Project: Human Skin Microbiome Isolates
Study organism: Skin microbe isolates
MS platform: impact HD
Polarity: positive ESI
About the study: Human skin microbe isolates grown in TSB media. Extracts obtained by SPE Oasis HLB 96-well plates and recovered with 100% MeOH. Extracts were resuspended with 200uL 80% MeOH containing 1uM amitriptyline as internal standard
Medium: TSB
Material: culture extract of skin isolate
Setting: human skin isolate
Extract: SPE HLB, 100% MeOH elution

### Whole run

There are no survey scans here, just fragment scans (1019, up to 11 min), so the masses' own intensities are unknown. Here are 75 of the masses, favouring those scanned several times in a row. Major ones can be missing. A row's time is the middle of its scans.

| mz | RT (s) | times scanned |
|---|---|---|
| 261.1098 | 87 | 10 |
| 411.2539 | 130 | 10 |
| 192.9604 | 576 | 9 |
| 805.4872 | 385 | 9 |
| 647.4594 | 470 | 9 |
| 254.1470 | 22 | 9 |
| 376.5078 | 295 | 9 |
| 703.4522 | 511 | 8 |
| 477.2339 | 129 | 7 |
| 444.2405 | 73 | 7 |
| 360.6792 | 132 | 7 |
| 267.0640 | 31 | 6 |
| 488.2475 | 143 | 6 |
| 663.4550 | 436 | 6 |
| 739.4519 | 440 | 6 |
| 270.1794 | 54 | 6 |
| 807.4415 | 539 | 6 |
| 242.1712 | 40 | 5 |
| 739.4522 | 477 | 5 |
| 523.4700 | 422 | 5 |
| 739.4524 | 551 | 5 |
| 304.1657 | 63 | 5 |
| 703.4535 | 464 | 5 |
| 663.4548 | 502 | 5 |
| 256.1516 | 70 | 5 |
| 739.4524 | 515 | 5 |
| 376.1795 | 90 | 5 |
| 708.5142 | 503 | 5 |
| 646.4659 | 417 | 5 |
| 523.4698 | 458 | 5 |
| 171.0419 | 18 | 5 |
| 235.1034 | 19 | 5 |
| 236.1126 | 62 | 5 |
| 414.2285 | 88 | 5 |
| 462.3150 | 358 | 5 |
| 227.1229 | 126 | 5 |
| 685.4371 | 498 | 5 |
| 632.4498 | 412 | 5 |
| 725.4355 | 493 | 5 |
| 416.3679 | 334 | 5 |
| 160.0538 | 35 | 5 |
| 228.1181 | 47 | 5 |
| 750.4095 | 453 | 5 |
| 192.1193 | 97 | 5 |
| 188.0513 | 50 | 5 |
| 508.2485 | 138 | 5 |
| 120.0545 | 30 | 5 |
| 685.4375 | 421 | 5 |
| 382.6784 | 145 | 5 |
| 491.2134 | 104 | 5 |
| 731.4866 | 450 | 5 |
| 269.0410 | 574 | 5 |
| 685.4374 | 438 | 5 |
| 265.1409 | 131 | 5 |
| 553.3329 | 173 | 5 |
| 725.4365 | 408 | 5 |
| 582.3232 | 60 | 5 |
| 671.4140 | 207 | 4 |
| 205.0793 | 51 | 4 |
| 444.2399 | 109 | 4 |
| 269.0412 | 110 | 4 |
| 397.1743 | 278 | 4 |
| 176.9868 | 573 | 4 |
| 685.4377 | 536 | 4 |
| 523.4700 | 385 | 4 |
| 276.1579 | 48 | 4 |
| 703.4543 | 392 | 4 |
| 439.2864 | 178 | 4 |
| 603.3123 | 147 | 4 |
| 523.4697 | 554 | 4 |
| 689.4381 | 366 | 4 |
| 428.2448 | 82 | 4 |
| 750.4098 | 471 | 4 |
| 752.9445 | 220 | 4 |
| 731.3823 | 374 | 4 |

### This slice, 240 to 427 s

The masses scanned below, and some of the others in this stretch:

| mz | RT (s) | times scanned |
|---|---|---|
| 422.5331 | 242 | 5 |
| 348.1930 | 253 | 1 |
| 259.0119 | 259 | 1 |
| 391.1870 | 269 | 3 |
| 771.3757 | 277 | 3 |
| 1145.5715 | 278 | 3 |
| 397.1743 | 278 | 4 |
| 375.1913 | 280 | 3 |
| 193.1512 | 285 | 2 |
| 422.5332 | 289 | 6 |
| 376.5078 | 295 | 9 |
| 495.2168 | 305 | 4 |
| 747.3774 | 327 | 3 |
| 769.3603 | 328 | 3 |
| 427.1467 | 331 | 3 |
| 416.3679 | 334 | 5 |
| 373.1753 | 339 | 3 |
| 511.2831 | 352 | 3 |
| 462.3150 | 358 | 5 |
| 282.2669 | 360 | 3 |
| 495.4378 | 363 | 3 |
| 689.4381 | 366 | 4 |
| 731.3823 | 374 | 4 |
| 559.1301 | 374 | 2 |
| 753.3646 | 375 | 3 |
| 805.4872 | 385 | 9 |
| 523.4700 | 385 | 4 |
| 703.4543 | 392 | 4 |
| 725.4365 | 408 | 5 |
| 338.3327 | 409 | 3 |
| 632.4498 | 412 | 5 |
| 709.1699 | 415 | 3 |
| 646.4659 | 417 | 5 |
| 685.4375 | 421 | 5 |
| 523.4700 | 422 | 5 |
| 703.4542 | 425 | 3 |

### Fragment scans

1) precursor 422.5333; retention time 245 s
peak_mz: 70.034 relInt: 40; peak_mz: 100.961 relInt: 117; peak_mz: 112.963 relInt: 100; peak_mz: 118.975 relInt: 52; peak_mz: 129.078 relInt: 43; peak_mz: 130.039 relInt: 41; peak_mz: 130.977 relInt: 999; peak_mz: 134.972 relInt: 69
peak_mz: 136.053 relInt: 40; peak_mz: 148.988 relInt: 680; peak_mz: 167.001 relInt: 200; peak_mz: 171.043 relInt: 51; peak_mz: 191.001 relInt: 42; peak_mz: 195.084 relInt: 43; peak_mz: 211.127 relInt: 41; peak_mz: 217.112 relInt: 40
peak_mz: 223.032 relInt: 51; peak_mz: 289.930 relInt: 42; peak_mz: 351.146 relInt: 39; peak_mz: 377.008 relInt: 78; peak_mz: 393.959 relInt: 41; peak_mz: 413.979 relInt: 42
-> Likely inorganic or metal-containing ion. (p = 0.80)

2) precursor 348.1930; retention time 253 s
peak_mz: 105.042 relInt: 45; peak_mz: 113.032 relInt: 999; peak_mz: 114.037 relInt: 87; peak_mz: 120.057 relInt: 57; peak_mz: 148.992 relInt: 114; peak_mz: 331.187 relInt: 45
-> Tentative composition C18H26N3O4+. This ion alone may not settle the call. Some main peaks are unassigned, so the spectrum may be mixed.

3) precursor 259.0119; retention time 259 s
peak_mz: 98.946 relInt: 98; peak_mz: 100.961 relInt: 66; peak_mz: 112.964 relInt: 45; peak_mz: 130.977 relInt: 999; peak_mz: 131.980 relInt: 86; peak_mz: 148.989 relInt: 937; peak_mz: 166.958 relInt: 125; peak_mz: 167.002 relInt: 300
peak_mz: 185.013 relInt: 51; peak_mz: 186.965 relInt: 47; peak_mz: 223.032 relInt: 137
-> Likely inorganic or metal-containing ion. A better scan would help confirm this. (p = 0.54)

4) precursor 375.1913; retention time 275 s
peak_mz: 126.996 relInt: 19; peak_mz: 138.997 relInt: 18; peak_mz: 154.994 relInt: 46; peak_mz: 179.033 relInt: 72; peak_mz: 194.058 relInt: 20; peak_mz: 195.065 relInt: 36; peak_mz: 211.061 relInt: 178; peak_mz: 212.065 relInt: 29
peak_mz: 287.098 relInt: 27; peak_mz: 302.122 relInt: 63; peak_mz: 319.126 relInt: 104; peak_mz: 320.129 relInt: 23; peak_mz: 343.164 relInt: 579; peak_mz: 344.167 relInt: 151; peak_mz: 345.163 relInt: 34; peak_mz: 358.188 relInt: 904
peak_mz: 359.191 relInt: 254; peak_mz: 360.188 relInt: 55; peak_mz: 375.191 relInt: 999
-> Tentative composition C20H27N2O5+. This ion alone may not settle the call.

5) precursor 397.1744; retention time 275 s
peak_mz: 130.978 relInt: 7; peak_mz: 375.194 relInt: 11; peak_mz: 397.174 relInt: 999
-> Tentative composition C20H26N2NaO5+. A better scan would help confirm this.

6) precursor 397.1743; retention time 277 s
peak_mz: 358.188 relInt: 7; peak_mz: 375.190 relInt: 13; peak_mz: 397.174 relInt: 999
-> Tentative composition C20H26N2NaO5+. A better scan would help confirm this.

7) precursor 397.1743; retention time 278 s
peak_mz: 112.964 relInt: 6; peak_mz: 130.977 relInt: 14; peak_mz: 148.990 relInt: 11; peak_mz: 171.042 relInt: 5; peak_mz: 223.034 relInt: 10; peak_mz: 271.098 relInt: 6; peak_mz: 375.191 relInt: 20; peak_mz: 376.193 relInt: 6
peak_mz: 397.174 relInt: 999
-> Tentative composition C20H26N2NaO5+. A better scan would help confirm this.

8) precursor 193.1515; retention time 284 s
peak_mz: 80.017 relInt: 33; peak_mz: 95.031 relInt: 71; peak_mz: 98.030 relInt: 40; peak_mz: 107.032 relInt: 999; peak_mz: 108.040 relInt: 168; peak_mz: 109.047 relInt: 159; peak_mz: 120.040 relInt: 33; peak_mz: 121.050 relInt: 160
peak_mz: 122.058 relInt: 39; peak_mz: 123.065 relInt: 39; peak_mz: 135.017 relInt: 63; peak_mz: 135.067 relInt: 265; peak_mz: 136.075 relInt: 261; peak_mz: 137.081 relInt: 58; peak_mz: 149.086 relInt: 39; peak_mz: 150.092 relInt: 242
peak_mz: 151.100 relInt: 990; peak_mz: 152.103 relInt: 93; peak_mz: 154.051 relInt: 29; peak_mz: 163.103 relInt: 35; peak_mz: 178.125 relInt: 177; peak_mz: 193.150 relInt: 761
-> Formula: undetermined. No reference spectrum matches.

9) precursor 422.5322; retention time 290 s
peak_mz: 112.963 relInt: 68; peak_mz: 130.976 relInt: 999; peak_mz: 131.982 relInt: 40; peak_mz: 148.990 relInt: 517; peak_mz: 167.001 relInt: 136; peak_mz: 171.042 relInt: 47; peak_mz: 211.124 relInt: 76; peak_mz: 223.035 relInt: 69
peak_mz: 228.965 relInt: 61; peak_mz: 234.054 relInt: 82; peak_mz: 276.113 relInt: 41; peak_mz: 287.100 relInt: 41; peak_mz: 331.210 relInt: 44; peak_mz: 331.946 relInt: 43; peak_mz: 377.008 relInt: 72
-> Likely inorganic or metal-containing ion. (p = 0.80)

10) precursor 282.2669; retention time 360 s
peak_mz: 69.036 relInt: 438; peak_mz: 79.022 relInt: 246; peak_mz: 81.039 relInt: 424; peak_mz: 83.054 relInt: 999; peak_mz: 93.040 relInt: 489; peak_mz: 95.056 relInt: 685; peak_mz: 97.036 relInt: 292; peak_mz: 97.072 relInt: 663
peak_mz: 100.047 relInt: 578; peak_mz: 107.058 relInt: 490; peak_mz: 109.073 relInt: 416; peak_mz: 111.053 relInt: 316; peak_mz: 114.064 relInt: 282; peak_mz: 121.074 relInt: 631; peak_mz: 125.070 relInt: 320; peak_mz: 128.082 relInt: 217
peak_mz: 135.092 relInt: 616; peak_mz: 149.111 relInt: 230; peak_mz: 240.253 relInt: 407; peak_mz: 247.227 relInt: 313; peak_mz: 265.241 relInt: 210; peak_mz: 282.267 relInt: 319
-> Losses from the precursor: NH3 to 265.241. Formula: undetermined. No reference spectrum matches.

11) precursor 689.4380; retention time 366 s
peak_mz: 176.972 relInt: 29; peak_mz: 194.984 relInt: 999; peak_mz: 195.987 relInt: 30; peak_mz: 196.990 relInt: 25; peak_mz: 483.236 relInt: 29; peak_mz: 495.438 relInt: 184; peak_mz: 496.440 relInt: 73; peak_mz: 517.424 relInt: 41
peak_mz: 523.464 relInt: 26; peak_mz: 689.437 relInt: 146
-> Tentative composition C34H67NaO10P+.
Fragment ions: 689.437: precursor; 495.438: C29H60NaO4+ (C5H7O6P lost)

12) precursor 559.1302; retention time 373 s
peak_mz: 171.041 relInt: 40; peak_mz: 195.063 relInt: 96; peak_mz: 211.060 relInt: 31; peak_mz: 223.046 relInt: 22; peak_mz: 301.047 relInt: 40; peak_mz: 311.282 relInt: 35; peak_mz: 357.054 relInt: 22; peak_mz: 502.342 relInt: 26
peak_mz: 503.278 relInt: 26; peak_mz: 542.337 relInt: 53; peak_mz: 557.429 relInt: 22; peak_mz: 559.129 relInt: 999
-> Tentative composition C26H25ClN6NaO3S+. A better scan would help confirm this. (p = 0.69).
Candidates for C26H25ClN6O3S [M+Na]+, with the chance of each: N#CCCN(C1CCCC1)S(=O)(=O)c1ccc(Nc2ncc3c(n2)-c2ccc(Cl)cc2NC(=O)C3)cc1 (0.08); [C-]#[N+]CCN(C1CCCC1)S(=O)(=O)c1ccc(Nc2ncc3c(n2)-c2ccc(Cl)cc2NC(=O)C3)cc1 (0.03); not listed (0.89)
Fragment ions: 559.129: precursor; 223.046: C6H9ClN6Na+

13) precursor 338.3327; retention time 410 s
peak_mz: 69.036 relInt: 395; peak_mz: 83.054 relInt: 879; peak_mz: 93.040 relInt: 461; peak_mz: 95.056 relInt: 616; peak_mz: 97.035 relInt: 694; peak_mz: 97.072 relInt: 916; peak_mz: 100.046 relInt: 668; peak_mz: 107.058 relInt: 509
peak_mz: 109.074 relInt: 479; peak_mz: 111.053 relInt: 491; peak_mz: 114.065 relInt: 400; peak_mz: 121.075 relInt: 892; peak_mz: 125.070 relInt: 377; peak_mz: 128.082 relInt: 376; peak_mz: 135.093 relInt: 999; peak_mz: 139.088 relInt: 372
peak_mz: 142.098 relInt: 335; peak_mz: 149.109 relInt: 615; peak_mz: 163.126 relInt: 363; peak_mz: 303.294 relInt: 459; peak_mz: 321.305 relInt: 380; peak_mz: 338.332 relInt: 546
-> Losses from the precursor: NH3 to 321.305, H2O + NH3 to 303.294. Fragments with one fitting formula: 128.082 C5H10N3O+. Formula: undetermined. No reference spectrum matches.

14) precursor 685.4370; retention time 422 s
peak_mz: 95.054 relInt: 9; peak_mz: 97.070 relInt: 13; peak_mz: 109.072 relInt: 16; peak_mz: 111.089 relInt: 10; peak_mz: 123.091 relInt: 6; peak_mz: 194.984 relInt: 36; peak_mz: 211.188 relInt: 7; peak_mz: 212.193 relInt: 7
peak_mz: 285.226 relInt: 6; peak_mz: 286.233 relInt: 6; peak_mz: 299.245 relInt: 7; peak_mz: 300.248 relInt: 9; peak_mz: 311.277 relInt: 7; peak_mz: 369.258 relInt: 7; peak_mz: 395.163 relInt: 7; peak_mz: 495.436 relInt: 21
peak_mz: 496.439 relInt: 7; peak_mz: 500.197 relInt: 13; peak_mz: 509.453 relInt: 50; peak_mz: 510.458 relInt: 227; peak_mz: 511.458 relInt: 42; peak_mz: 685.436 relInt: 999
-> The ion is C42H63NaO4P+. This ion alone may not settle the call.

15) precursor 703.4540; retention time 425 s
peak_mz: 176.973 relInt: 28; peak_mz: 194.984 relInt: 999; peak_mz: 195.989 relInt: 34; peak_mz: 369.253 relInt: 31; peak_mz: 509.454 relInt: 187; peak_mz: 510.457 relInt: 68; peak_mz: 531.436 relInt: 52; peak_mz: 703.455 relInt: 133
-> Tentative composition C35H69NaO10P+.
Fragment ions: 703.455: precursor; 509.454: C30H62NaO4+ (C5H7O6P lost)

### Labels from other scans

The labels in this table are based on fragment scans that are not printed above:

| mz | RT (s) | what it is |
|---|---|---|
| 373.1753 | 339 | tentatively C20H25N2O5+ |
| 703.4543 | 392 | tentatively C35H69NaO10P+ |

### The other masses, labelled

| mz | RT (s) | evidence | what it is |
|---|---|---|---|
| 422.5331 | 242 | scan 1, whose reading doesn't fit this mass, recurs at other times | unknown (perhaps background, or a peak's tail) |
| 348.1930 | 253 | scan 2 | tentatively C18H26N3O4+ (the spectrum may be mixed) |
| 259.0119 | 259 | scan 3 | probably an inorganic or metal-containing ion |
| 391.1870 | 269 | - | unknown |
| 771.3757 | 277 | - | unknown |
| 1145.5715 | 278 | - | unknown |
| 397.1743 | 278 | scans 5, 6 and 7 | tentatively C20H26N2NaO5+ |
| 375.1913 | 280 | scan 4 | tentatively C20H27N2O5+ |
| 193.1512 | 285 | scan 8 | unknown |
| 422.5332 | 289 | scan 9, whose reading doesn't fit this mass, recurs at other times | unknown (perhaps background, or a peak's tail) |
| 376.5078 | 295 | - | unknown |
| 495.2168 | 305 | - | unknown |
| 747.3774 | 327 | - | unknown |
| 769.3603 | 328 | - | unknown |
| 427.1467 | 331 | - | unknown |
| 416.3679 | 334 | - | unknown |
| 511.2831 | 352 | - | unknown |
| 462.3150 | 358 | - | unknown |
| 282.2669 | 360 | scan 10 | unknown |
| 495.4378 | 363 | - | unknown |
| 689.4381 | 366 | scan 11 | tentatively C34H67NaO10P+ |
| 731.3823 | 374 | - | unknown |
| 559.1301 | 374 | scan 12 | tentatively C26H25ClN6NaO3S+ |
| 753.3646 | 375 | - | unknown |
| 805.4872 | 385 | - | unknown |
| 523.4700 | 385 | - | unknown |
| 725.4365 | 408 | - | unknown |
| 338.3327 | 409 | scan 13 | unknown |
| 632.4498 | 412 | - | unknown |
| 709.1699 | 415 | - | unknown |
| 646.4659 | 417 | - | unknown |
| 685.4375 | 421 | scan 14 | probably C42H63NaO4P+ |
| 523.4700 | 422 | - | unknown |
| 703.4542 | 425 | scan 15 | tentatively C35H69NaO10P+ |